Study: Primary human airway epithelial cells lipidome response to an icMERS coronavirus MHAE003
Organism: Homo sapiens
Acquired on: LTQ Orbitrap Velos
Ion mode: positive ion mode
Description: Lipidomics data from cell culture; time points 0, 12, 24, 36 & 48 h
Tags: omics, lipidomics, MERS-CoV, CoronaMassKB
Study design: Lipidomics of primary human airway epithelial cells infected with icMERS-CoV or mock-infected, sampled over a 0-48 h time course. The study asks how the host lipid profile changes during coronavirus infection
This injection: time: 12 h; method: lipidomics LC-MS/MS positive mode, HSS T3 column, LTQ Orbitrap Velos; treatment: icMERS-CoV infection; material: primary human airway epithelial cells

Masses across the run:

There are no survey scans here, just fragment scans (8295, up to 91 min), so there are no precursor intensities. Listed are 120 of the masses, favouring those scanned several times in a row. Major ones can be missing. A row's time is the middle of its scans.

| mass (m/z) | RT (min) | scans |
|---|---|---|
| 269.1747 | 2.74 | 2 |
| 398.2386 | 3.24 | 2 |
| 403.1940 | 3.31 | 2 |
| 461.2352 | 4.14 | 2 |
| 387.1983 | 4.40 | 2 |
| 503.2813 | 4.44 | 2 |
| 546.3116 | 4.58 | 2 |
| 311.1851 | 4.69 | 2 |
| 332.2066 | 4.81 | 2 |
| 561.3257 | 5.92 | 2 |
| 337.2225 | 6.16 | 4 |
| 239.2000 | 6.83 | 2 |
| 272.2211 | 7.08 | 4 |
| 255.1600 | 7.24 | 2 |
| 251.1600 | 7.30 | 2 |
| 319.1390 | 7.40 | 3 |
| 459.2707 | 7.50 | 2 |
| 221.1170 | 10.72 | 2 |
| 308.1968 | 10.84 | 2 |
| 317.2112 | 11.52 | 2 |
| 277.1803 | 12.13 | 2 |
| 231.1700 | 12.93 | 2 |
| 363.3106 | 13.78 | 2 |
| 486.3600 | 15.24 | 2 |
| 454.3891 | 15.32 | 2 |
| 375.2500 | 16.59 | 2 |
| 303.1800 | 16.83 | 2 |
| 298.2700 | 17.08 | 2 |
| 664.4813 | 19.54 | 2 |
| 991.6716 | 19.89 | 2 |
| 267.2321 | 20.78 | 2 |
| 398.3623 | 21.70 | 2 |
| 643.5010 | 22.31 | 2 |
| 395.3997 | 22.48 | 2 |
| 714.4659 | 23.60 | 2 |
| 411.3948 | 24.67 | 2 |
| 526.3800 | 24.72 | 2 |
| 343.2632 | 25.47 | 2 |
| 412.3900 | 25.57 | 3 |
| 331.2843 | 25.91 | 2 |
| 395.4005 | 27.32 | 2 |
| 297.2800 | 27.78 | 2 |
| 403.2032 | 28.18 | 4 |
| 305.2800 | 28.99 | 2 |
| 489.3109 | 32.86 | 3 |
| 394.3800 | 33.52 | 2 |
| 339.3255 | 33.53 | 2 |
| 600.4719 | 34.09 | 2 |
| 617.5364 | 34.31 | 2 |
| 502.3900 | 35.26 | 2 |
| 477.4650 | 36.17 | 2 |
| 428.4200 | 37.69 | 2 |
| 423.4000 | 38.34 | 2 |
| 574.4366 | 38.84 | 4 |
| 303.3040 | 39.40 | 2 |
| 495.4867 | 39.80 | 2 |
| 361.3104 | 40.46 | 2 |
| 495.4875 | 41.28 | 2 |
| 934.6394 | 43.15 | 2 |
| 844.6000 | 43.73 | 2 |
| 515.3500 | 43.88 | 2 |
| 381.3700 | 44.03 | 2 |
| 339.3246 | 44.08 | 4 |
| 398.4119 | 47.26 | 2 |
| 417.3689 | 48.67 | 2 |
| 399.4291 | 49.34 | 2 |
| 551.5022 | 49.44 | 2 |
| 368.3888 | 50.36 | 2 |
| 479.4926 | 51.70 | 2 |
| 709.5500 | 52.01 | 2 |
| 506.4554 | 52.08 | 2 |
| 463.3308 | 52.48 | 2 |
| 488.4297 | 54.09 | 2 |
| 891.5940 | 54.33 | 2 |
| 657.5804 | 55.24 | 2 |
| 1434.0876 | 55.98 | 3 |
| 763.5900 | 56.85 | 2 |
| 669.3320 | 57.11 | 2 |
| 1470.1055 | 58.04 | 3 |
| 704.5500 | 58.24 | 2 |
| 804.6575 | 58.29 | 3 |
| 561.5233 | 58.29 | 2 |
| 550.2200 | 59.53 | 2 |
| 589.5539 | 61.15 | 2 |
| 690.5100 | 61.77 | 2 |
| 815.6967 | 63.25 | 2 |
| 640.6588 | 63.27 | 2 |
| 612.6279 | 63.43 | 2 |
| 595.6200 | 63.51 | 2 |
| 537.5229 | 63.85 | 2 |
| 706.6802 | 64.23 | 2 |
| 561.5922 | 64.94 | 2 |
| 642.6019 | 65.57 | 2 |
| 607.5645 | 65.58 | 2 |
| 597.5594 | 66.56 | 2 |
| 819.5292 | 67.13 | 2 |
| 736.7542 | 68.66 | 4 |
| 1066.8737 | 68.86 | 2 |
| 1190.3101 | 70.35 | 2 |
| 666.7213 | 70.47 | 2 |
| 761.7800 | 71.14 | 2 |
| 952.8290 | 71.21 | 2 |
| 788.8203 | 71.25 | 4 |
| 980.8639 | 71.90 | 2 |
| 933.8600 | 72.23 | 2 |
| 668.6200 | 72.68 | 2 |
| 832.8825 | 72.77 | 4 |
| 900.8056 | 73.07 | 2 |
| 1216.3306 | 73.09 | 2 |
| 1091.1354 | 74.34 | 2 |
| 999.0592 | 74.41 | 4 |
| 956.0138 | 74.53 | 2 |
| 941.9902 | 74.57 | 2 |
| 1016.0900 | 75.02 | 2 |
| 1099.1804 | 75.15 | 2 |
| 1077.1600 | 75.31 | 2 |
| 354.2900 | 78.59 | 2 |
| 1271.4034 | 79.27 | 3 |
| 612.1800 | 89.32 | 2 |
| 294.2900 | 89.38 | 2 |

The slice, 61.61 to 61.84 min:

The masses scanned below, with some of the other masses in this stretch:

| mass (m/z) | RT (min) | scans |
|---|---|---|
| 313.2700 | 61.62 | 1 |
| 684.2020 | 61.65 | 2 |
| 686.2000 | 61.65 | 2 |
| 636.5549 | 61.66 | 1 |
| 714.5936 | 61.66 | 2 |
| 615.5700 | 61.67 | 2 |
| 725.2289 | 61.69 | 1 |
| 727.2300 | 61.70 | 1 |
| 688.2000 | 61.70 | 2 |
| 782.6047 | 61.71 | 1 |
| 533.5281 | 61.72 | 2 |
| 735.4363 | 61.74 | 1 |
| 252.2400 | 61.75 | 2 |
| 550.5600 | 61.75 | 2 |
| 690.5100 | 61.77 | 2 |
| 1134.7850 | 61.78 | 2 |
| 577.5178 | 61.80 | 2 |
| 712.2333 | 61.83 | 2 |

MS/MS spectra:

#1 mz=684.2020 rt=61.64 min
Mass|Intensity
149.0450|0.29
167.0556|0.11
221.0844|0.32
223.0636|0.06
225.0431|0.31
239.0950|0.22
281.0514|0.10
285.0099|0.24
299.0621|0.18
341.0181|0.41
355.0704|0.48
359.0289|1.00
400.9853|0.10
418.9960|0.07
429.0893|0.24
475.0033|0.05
Likely siloxane background ion. Estimated probability 0.95.

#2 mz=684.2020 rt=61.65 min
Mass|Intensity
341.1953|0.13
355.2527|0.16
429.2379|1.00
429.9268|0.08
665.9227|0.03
Likely siloxane background ion. This scan alone may not settle the call. Estimated probability 0.93.

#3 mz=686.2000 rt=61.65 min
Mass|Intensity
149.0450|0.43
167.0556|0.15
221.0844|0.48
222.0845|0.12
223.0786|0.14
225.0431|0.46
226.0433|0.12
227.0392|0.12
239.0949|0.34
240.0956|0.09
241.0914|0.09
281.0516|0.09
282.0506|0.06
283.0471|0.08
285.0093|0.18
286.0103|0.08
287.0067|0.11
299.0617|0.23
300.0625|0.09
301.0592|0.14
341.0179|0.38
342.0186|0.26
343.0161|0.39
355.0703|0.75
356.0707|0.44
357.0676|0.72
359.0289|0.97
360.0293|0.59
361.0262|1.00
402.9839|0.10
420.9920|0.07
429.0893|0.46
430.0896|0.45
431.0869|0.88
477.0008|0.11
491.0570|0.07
Likely siloxane background ion. Estimated probability 0.95.

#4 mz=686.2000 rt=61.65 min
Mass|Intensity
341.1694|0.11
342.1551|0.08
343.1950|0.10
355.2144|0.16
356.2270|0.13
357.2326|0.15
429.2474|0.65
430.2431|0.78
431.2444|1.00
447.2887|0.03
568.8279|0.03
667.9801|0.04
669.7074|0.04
Likely siloxane background ion. This scan alone may not settle the call. Estimated probability 0.93.

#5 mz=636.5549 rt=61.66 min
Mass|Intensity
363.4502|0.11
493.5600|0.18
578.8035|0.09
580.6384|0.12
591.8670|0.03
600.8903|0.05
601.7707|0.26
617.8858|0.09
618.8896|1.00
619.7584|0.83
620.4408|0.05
Ion formula probably C39H74NO5+. This scan alone may not settle the call.

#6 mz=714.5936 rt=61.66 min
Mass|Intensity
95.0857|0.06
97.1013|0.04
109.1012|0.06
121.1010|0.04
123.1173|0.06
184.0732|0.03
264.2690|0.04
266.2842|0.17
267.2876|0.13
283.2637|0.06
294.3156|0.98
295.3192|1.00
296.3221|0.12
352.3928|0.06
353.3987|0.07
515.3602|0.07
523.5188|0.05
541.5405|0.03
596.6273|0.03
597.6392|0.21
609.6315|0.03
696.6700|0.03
Fragments with one fitting formula: 123.1173 C9H15+, 109.1012 C8H13+, 95.0857 C7H11+.

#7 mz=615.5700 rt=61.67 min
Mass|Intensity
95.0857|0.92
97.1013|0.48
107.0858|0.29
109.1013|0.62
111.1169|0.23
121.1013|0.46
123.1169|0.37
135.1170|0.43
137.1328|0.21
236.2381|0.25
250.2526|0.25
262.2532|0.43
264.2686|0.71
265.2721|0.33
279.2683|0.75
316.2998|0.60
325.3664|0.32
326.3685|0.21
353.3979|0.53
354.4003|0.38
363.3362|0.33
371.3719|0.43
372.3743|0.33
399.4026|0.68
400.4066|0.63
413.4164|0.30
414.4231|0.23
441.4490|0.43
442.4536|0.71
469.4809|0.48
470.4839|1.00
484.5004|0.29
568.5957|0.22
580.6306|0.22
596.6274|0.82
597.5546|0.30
Ion formula probably C41H75O3+. Estimated probability 0.51.
Peak formulas, by exact mass:
- 95.0857 = C7H11+
- 97.1013 = C7H13+
- 107.0858 = C8H11+
- 109.1013 = C8H13+
- 111.1169 = C8H15+
- 121.1013 = C9H13+
- 123.1169 = C9H15+
- 135.1170 = C10H15+
- 137.1328 = C10H17+
- 279.2683 = C19H35O+
- 372.3743 = C27H48+•
- 400.4066 = C29H52+•
- 413.4164 = C30H53+
- 414.4231 = C30H54+•
- 442.4536 = C32H58+•
- 470.4839 = C34H62+•
- 484.5004 = C35H64+•
Chance of each structure for C41H74O3 [M+H]+:
- CCCCCC=CCC=CCCCCCCCCC1(CCCCCCCCC=CCC=CCCCCC)OCC(CCO)O1: 0.38
- something else: 0.62

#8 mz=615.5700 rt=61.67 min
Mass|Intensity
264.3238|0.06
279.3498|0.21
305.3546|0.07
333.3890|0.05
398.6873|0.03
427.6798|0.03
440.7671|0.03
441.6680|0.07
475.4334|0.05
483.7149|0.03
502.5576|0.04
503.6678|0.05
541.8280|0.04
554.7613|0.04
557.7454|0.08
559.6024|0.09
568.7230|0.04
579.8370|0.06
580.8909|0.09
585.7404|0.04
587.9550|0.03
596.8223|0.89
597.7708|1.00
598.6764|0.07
Likely inorganic or metal-containing ion. Estimated probability 0.65.

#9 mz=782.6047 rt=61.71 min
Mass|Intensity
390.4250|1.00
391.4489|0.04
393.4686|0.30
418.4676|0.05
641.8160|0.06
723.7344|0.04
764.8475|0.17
Ion formula probably C45H85NO7P+. This scan alone may not settle the call.

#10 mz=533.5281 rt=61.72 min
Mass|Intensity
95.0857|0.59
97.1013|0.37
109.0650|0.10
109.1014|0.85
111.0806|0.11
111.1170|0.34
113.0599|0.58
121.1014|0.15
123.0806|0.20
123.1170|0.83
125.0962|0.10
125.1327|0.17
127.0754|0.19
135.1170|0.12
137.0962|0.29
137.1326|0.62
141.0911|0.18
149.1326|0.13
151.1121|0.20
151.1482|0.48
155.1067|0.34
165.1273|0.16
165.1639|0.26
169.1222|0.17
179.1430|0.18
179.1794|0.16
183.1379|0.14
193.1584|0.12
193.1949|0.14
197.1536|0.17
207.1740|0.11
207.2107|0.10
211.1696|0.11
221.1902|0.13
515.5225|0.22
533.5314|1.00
C36H69O2+; most likely C36H68O2 as [M+H]+. No structure assigned. Estimated probability 0.89.
Peak formulas, by exact mass:
- 95.0857 = C7H11+
- 97.1013 = C7H13+
- 109.0650 = C7H9O+
- 109.1014 = C8H13+
- 111.0806 = C7H11O+
- 111.1170 = C8H15+
- 113.0599 = C6H9O2+
- 121.1014 = C9H13+
- 123.0806 = C8H11O+
- 123.1170 = C9H15+
- 125.0962 = C8H13O+
- 125.1327 = C9H17+
- 127.0754 = C7H11O2+
- 135.1170 = C10H15+
- 137.0962 = C9H13O+
- 137.1326 = C10H17+
- 141.0911 = C8H13O2+
- 149.1326 = C11H17+
- 151.1121 = C10H15O+
- 151.1482 = C11H19+
- 155.1067 = C9H15O2+
- 165.1273 = C11H17O+
- 165.1639 = C12H21+
- 169.1222 = C10H17O2+
- 179.1430 = C12H19O+
- 179.1794 = C13H23+
- 183.1379 = C11H19O2+
- 193.1584 = C13H21O+
- 193.1949 = C14H25+
- 197.1536 = C12H21O2+
- 207.1740 = C14H23O+
- 207.2107 = C15H27+
- 211.1696 = C13H23O2+
- 221.1902 = C15H25O+
- 533.5314 = C36H69O2+ (precursor)

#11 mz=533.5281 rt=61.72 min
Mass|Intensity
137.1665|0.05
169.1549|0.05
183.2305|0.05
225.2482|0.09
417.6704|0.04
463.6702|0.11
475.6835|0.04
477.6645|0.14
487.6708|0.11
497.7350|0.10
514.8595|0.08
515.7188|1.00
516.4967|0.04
Ion formula C36H69O2+; adduct and structure open. This scan alone may not settle the call. Some main peaks are unassigned, so the spectrum may be mixed.

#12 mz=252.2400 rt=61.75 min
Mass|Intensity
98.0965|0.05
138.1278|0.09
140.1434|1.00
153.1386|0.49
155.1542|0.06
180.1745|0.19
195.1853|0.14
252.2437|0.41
C15H30N3+; most likely C15H29N3 as [M+H]+. No structure assigned. Estimated probability 0.76.
Peak formulas, by exact mass:
- 98.0965 = C6H12N+
- 138.1278 = C9H16N+
- 140.1434 = C9H18N+
- 153.1386 = C9H17N2+ loss of C6H13N
- 155.1542 = C9H19N2+ loss of C6H11N
- 180.1745 = C12H22N+ loss of C3H8N2
- 195.1853 = C12H23N2+ loss of C3H7N
- 252.2437 = C15H30N3+ (precursor)

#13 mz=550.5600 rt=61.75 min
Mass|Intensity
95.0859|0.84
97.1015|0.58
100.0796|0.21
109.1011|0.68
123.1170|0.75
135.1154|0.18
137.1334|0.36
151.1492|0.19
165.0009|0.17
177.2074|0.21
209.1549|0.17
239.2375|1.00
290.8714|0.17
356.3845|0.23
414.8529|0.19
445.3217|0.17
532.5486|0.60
Neutral losses: H2O to 532.5486. Fragments with one fitting formula: 151.1492 C11H19+, 137.1334 C10H17+, 123.1170 C9H15+, 109.1011 C8H13+, 97.1015 C7H13+, 95.0859 C7H11+.

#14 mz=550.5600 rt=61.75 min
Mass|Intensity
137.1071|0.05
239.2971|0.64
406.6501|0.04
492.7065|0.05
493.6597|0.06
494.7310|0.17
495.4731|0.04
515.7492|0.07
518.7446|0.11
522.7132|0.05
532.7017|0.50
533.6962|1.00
Likely inorganic or metal-containing ion. Estimated probability 0.65.

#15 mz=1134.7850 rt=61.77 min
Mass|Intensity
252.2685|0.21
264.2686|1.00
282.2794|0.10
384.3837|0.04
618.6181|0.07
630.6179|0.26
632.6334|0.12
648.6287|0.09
Tentatively iGb3Cer d18:1/24:1, CCCCCCCCC=CCCCCCCCCCCCCCC(=O)NC(COC1OC(CO)C(OC2OC(CO)C(O)C(OC3OC(CO)C(O)C(O)C3O)C2O)C(O)C1O)C(O)C=CCCCCCCCCCCCCC or a related isomer (C60H111NO18, [M+H]+). Estimated probability 0.53. Class: Sphingolipids.
Peak formulas, by exact mass:
- 252.2685 = C17H34N+
- 264.2686 = C18H34N+
- 282.2794 = C18H36NO+
- 384.3837 = C24H50NO2+
- 630.6179 = C42H80NO2+
- 632.6334 = C42H82NO2+
- 648.6287 = C42H82NO3+

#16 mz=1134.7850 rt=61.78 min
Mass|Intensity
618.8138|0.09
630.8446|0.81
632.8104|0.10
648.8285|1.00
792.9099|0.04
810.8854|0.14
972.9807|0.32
Ion formula C60H112NO18+; adduct and structure open. This scan alone may not settle the call.

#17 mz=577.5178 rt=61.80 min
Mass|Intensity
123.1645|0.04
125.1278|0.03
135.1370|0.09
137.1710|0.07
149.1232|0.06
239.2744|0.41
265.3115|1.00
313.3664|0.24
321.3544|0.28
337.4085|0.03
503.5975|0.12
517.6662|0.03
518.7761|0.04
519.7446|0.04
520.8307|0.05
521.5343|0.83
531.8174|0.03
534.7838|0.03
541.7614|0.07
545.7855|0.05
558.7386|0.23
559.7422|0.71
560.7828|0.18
Ion formula C37H69O4+; adduct and structure open. This scan alone may not settle the call.

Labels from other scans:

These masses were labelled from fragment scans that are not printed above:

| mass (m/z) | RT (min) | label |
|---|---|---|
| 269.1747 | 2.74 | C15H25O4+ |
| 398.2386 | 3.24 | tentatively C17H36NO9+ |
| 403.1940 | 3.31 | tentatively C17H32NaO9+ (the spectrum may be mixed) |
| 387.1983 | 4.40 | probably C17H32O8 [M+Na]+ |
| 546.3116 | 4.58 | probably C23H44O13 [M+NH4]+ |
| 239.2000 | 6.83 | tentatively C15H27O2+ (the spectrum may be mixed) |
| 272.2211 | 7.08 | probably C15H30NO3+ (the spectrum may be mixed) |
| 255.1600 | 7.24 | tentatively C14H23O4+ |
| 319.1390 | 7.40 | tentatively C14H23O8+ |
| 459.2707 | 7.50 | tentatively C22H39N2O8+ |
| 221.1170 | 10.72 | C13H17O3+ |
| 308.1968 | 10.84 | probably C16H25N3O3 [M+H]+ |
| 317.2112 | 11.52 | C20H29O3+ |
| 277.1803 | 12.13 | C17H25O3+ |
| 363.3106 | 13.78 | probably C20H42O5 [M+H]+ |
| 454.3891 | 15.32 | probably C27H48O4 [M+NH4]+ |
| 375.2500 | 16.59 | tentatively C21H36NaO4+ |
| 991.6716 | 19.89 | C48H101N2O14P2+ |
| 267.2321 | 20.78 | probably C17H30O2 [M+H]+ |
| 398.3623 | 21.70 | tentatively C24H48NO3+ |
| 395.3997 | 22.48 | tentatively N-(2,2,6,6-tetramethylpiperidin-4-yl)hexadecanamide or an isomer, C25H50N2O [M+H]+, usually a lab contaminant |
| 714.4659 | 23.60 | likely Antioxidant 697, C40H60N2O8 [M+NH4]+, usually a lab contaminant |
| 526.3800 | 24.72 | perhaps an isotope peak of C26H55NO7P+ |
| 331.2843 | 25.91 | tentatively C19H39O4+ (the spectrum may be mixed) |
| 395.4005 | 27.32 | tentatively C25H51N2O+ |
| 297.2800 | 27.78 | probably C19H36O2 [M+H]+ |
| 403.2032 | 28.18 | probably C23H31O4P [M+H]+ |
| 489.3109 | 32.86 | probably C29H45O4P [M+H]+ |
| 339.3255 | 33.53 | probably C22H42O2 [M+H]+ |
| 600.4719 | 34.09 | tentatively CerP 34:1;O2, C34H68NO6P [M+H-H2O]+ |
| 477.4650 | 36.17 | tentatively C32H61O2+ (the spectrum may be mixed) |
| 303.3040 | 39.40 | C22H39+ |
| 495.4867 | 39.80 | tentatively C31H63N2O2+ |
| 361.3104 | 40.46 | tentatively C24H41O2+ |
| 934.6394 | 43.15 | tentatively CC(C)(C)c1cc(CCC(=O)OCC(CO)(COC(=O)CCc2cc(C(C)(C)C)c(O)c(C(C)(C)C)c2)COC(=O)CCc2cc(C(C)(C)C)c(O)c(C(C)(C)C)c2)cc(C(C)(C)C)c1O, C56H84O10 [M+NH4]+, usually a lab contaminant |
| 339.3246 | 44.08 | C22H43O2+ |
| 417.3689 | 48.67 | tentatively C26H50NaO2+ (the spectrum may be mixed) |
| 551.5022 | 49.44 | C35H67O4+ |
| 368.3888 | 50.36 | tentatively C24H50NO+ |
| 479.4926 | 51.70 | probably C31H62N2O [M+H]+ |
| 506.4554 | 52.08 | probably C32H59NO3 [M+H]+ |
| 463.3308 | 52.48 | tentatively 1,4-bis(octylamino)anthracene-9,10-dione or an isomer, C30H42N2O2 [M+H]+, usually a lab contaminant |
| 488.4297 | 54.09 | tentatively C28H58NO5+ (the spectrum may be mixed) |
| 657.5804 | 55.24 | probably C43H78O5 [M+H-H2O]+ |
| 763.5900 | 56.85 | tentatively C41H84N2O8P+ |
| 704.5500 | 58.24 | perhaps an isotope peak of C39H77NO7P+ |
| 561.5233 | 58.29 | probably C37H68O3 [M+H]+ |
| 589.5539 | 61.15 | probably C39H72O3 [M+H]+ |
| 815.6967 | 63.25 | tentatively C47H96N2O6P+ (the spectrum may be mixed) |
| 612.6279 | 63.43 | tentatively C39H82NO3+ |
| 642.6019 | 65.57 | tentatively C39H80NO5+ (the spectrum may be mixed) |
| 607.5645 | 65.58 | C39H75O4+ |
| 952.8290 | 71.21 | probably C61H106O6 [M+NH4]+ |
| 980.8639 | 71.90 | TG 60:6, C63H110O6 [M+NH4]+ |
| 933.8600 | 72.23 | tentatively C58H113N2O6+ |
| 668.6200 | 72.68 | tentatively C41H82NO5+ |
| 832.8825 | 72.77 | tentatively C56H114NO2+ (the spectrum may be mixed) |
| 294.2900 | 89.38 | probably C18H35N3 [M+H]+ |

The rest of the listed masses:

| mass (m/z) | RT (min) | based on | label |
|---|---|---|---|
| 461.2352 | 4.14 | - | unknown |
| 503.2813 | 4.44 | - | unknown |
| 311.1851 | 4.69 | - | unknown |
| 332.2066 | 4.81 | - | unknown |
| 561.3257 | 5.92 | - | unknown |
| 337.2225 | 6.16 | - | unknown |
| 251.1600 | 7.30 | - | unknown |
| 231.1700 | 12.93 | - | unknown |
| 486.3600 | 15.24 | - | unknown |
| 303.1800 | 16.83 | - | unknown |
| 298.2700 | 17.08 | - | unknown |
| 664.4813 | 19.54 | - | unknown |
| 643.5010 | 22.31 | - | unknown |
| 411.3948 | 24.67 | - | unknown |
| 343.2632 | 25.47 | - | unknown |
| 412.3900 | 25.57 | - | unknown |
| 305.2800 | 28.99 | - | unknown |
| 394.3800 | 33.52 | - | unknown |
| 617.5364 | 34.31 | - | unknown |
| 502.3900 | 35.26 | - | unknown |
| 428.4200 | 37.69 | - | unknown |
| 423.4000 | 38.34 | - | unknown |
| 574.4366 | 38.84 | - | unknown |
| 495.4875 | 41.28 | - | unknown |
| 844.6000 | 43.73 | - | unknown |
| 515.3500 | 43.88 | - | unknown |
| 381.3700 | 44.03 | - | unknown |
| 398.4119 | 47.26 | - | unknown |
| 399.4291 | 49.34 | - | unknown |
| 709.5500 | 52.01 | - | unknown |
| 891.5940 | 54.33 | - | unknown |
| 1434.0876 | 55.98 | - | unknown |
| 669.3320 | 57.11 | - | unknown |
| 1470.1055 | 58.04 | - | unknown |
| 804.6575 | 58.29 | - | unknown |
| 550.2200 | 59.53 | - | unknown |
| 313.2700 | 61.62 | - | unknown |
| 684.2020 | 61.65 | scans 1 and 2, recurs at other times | probably a siloxane background ion (perhaps background, or a peak's tail) |
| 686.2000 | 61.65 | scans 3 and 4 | probably a siloxane background ion |
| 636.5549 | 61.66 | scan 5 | tentatively C39H74NO5+ |
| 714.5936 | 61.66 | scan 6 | unknown |
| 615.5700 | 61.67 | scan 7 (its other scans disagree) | tentatively C41H75O3+ |
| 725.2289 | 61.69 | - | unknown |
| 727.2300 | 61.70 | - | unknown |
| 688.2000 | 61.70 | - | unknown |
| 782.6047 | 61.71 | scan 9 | tentatively C45H85NO7P+ |
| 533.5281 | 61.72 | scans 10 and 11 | probably C36H68O2 [M+H]+ |
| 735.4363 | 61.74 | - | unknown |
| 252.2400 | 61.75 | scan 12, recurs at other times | probably C15H29N3 [M+H]+ (perhaps background, or a peak's tail) |
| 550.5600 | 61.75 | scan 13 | unknown |
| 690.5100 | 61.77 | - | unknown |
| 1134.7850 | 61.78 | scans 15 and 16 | tentatively iGb3Cer d18:1/24:1 or an isomer, C60H111NO18 [M+H]+ |
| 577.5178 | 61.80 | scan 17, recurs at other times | probably C37H69O4+ (perhaps background, or a peak's tail) |
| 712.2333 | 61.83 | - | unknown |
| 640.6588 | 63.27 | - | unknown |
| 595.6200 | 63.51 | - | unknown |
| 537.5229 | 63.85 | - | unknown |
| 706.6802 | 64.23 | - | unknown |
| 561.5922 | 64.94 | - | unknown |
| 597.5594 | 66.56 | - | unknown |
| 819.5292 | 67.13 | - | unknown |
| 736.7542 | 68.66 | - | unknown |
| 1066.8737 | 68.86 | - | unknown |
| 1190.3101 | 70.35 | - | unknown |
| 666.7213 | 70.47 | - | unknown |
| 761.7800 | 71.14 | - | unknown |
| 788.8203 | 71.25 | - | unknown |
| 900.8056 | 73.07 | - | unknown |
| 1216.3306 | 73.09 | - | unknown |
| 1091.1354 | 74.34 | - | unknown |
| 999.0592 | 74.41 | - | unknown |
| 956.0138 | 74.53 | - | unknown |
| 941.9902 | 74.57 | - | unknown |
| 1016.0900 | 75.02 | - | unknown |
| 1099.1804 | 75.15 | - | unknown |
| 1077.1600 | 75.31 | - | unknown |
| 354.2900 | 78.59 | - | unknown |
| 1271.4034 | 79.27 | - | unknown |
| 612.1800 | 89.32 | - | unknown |